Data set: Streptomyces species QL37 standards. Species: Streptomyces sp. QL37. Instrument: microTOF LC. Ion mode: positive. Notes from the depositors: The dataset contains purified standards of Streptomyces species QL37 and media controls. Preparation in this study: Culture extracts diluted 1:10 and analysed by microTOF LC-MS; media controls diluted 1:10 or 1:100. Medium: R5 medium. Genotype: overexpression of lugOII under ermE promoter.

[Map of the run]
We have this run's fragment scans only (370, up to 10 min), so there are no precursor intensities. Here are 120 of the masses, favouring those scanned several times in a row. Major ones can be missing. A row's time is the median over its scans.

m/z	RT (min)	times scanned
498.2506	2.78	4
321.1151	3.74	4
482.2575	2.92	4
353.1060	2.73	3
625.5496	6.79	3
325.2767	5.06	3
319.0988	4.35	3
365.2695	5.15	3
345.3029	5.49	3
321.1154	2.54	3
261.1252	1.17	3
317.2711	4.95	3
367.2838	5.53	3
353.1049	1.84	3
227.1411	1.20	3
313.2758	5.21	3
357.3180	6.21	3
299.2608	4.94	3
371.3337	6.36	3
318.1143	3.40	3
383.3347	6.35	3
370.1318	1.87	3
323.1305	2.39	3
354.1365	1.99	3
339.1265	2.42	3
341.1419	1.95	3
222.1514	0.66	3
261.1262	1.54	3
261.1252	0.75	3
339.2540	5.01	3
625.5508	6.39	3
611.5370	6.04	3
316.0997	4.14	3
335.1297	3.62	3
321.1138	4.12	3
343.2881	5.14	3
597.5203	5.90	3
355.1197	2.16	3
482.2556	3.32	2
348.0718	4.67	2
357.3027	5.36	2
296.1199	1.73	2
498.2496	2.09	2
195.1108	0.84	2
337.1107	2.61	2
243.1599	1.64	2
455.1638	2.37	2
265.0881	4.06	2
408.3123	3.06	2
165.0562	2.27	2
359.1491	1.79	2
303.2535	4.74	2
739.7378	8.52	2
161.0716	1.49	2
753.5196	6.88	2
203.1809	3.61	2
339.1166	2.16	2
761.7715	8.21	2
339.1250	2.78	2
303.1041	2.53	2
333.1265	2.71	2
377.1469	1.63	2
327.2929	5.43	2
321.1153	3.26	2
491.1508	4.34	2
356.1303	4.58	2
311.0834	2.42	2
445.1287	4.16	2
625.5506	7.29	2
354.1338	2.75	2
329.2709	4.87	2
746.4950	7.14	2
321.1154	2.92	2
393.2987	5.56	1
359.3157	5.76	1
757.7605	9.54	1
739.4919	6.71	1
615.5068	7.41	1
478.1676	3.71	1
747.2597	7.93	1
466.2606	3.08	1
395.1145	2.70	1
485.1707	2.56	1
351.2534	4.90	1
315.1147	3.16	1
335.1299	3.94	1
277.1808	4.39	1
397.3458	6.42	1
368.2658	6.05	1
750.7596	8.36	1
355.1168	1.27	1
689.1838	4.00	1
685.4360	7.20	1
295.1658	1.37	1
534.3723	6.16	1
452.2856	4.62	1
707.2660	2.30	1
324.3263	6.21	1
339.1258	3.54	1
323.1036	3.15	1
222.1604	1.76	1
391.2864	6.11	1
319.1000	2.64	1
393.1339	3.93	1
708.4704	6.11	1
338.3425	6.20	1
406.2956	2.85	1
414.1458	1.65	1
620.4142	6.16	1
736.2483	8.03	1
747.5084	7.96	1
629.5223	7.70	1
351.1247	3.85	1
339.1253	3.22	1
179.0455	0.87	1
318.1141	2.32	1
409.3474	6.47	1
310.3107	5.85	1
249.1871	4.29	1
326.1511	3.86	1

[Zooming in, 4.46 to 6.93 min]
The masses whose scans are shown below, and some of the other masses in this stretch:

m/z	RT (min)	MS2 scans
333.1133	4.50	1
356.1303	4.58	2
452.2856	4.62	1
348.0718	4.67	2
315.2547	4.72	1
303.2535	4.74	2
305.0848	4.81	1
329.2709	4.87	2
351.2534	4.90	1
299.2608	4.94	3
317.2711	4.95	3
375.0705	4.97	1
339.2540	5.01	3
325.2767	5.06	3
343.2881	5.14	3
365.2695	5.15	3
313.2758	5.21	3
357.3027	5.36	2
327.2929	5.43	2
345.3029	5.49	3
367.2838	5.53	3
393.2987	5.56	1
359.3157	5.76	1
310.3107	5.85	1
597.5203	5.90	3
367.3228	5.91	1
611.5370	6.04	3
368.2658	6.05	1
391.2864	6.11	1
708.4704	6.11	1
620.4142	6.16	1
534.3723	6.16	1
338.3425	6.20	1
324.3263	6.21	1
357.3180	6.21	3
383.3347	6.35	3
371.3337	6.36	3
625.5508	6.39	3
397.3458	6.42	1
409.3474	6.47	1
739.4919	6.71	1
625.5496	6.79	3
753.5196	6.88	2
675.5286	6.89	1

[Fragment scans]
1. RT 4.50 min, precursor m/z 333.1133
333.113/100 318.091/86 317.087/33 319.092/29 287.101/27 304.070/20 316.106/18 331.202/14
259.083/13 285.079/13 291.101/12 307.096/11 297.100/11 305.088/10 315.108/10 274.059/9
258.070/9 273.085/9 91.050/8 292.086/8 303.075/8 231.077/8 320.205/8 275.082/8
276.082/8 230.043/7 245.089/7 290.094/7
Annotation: Ion formula probably C21H17O4+. This scan alone may not settle the call.

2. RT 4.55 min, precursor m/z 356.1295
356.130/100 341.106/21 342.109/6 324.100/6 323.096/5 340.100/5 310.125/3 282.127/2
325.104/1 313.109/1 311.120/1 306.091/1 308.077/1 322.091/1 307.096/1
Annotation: Ion formula probably C23H18NO3+. (p = 0.53)

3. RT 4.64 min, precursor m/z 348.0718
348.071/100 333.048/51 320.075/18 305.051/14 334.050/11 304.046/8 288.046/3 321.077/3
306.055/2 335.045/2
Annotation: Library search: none. Formula candidates: C20H14NO3S+ 0.23. Mass differences fit CO to 320.075.

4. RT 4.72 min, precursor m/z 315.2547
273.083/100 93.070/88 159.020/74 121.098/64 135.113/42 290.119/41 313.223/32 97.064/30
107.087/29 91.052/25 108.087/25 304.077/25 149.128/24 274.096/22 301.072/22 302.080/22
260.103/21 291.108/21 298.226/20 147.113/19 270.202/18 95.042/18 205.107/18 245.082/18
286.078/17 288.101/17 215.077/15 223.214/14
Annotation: Ion formula probably C18H35O4+. This scan alone may not settle the call. Some main peaks are unassigned, so the spectrum may be mixed.

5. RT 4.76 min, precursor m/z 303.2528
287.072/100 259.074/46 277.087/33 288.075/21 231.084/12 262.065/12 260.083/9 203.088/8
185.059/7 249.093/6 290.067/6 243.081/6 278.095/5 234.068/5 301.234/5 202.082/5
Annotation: Ion formula probably C17H35O4+. This scan alone may not settle the call. Some main peaks are unassigned, so the spectrum may be mixed.

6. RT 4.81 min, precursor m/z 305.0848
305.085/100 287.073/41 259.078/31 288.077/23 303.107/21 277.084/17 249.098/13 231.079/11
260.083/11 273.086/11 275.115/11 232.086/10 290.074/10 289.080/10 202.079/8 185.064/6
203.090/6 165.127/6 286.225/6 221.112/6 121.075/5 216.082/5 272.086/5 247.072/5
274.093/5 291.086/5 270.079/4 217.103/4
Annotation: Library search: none. No confident formula. Mass differences fit H2O to 287.073, CH2O2 to 259.078.

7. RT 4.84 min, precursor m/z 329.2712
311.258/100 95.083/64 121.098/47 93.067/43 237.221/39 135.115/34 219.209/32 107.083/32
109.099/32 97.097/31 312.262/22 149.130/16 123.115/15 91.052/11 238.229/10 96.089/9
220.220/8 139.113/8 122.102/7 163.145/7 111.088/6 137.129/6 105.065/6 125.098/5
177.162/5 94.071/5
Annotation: Likely formula C19H36O4 ([M+H]+, ion C19H37O4+). Some main peaks are unassigned, so the spectrum may be mixed.

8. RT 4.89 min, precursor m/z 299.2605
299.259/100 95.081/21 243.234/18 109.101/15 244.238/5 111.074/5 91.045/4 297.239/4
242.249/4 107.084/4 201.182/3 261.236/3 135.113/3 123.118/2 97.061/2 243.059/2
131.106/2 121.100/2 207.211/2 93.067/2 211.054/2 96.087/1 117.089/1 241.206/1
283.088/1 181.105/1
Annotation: Ion formula probably C18H35O3+.

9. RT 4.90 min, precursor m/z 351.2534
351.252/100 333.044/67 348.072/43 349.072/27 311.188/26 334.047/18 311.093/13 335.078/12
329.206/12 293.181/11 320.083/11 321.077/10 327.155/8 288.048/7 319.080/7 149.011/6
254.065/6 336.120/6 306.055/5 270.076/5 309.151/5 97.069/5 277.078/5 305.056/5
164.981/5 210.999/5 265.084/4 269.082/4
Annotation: Comes out with scan 7, and together they fit one molecule, C19H36O4, as [M+H]+ there and [M+Na]+ here. That would make the ion C19H36NaO4+.

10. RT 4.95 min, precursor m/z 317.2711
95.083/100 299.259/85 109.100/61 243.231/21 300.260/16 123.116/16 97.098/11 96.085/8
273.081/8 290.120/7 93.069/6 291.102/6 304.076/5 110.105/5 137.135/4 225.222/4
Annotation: Ion formula C18H37O4+; adduct and structure open. (p = 1.00) Likely class: Glycerolipids.

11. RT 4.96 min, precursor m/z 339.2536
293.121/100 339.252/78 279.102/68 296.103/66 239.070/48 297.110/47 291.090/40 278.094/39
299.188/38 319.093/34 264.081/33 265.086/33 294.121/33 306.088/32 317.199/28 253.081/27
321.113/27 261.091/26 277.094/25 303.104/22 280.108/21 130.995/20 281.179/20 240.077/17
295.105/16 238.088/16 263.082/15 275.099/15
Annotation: Ion formula C18H36NaO4+; adduct and structure open. Another ion of the same compound would help confirm this. Some main peaks are unassigned, so the spectrum may be mixed.

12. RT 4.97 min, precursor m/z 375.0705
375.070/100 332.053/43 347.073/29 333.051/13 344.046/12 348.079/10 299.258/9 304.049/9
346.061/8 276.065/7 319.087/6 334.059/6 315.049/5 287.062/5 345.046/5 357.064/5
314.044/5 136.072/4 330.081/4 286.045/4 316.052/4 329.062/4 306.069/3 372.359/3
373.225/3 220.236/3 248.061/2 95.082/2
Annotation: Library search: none. No confident formula. Mass differences fit CO to 347.073, C2H4O2 to 315.049.

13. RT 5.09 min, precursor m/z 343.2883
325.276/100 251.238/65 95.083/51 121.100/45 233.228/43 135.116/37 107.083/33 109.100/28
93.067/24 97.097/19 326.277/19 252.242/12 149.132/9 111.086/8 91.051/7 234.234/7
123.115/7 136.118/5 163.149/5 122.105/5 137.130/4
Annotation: Lipid MG 17:1 (C20H38O4, [M+H]+); chains and positions are not fixed. (p = 0.94)

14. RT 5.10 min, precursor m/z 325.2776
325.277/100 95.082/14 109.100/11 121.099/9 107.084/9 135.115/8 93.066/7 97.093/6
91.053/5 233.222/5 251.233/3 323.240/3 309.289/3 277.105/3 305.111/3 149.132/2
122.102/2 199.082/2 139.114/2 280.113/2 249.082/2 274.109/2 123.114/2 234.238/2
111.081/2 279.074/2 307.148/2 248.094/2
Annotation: Appears at about the same time as scan 13, and the two masses fit one molecule, C20H38O4, as [M+H]+ there and [M+H-H2O]+ here. That would make the ion C20H37O3+.

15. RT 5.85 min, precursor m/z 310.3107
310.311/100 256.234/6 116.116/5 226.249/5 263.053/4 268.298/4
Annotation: Ion formula probably C20H40NO+.

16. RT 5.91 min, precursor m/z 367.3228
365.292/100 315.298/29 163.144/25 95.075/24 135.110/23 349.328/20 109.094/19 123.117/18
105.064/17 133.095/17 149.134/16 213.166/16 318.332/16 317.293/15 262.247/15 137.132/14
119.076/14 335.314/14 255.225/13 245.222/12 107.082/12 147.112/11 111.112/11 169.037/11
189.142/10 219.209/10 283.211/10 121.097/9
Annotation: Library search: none. No confident formula. Low-mass fragments fit 149.134 C11H17+, 133.095 C5H13N2O2+, 105.064 C3H9N2O2+.

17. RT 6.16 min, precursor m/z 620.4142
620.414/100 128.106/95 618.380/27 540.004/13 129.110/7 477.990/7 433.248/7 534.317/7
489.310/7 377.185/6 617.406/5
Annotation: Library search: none. Formula candidates: C42H54NO3+ 0.16.

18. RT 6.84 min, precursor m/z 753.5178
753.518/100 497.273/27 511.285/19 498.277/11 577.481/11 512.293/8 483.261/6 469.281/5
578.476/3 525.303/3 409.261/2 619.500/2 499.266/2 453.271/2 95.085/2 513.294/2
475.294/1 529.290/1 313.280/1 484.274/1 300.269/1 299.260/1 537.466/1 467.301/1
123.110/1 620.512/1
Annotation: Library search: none. Formula candidates: C41H74N2O8P+ 0.10. Mass differences fit C6H8O6 to 577.481.

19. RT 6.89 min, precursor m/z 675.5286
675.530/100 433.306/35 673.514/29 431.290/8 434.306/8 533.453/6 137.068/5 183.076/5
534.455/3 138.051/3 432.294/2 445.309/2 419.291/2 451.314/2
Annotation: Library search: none. Formula candidates: C40H71N2O6+ 0.09.

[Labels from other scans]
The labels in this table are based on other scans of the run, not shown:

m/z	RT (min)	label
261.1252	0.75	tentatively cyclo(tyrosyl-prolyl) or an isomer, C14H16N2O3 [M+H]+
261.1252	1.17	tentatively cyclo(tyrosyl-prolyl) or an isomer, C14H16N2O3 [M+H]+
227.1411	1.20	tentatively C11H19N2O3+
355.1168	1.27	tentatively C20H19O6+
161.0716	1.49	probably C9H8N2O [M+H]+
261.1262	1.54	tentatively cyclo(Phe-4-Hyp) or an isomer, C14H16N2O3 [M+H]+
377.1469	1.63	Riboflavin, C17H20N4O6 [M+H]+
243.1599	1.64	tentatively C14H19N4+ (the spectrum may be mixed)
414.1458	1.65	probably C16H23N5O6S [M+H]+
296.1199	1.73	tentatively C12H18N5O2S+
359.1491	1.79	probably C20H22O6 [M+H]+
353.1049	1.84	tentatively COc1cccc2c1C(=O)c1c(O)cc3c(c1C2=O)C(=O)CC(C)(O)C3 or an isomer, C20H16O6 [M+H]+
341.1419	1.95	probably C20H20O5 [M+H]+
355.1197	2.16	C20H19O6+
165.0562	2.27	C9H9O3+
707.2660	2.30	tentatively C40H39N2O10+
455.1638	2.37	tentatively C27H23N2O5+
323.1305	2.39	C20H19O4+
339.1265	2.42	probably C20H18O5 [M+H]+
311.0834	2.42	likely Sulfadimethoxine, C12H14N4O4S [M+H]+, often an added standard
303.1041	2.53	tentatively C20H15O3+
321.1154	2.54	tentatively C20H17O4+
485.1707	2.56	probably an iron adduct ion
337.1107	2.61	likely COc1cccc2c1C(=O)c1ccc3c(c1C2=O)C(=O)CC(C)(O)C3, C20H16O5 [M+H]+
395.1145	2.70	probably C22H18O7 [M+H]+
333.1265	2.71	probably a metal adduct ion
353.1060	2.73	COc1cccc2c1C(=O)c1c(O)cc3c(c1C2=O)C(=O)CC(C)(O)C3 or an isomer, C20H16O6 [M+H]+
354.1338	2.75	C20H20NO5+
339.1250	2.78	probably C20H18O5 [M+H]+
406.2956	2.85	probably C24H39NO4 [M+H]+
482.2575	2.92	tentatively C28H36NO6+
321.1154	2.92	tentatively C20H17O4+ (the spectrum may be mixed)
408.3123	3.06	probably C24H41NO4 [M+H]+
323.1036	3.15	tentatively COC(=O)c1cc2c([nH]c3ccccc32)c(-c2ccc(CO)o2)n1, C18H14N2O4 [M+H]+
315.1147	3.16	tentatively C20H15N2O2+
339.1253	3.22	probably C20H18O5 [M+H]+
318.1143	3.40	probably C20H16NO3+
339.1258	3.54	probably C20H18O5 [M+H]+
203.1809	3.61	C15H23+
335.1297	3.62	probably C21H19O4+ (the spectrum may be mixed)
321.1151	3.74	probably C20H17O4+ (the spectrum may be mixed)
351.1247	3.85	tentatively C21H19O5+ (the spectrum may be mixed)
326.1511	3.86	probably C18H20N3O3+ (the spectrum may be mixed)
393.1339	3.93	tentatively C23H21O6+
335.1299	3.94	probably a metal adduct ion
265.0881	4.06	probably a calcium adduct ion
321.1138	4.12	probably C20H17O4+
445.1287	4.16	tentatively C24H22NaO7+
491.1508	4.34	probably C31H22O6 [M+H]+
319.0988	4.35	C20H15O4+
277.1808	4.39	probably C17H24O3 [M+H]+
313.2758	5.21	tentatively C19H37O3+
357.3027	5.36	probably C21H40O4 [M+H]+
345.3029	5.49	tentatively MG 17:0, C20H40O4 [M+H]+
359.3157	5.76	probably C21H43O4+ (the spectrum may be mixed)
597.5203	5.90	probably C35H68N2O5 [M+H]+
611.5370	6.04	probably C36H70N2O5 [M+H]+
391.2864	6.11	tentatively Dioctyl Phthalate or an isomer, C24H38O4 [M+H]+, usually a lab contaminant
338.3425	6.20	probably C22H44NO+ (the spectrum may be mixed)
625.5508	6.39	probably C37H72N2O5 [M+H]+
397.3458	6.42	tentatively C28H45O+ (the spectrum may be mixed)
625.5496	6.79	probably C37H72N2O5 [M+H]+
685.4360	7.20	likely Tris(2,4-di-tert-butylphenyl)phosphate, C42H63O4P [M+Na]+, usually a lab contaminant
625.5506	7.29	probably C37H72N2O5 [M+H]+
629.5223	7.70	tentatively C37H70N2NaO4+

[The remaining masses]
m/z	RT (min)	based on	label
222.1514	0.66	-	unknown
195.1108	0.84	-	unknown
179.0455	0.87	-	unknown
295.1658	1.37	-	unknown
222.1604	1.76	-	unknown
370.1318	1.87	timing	probably [M+NH4]+ of the molecule that gives 353.1049 (C20H16O6)
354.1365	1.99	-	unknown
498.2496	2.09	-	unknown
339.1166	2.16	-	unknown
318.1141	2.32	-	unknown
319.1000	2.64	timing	probably [M+H-H2O]+ of the molecule that gives 337.1107 (C20H16O5)
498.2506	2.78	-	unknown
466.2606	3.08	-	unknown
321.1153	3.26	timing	probably [M+H-H2O]+ of the molecule that gives 339.1253 (C20H18O5)
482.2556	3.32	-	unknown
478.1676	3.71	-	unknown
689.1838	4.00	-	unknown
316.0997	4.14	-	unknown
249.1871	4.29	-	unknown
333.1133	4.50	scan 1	tentatively C21H17O4+
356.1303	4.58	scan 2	tentatively C23H18NO3+
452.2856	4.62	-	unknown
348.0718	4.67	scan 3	unknown
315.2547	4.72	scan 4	tentatively C18H35O4+ (the spectrum may be mixed)
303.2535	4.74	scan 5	tentatively C17H35O4+ (the spectrum may be mixed)
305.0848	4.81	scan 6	unknown
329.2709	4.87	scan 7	probably C19H36O4 [M+H]+ (the spectrum may be mixed)
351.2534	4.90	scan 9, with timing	probably [M+Na]+ of the molecule that gives 329.2709 (C19H36O4)
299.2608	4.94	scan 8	tentatively C18H35O3+
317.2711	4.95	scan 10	C18H37O4+
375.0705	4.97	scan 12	unknown
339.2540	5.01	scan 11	probably C18H36NaO4+ (the spectrum may be mixed)
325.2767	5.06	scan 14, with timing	probably [M+H-H2O]+ of the molecule that gives 343.2881 (MG 17:1)
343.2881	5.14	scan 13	MG 17:1, C20H38O4 [M+H]+
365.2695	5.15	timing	probably [M+Na]+ of the molecule that gives 343.2881 (MG 17:1)
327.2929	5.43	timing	probably [M+H-H2O]+ of the molecule that gives 345.3029 (tentatively MG 17:0)
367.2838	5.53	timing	probably [M+Na]+ of the molecule that gives 345.3029 (tentatively MG 17:0)
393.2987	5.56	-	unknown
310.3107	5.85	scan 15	tentatively C20H40NO+
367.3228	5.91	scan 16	unknown
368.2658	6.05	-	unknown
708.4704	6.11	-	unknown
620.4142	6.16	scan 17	unknown
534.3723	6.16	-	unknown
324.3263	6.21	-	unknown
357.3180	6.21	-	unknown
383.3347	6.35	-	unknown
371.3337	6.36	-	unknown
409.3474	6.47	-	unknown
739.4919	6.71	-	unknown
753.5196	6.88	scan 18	unknown
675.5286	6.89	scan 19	unknown
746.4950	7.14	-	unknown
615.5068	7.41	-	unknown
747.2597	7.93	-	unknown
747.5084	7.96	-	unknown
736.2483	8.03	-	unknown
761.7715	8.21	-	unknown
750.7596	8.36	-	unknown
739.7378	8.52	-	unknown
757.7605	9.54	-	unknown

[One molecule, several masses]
- At 1.84 min, 2 masses probably come from one molecule, tentatively COc1cccc2c1C(=O)c1c(O)cc3c(c1C2=O)C(=O)CC(C)(O)C3 or an isomer (C20H16O6): 353.1049 [M+H]+ and 370.1318 [M+NH4]+.
- At 2.61 min, 2 masses probably come from one molecule, likely COc1cccc2c1C(=O)c1ccc3c(c1C2=O)C(=O)CC(C)(O)C3 (C20H16O5): 337.1107 [M+H]+ and 319.1000 [M+H-H2O]+.
- At 3.22 min, 2 masses probably come from one molecule, C20H18O5: 339.1253 [M+H]+ and 321.1153 [M+H-H2O]+.
- At 4.87 min, 2 masses probably come from one molecule, C19H36O4: 329.2709 [M+H]+ and 351.2534 [M+Na]+.
- At 5.14 min, 3 masses probably come from one molecule, MG 17:1 (C20H38O4): 343.2881 [M+H]+, 365.2695 [M+Na]+ and 325.2767 [M+H-H2O]+.
- At 5.49 min, 3 masses probably come from one molecule, tentatively MG 17:0 (C20H40O4): 345.3029 [M+H]+, 367.2838 [M+Na]+ and 327.2929 [M+H-H2O]+.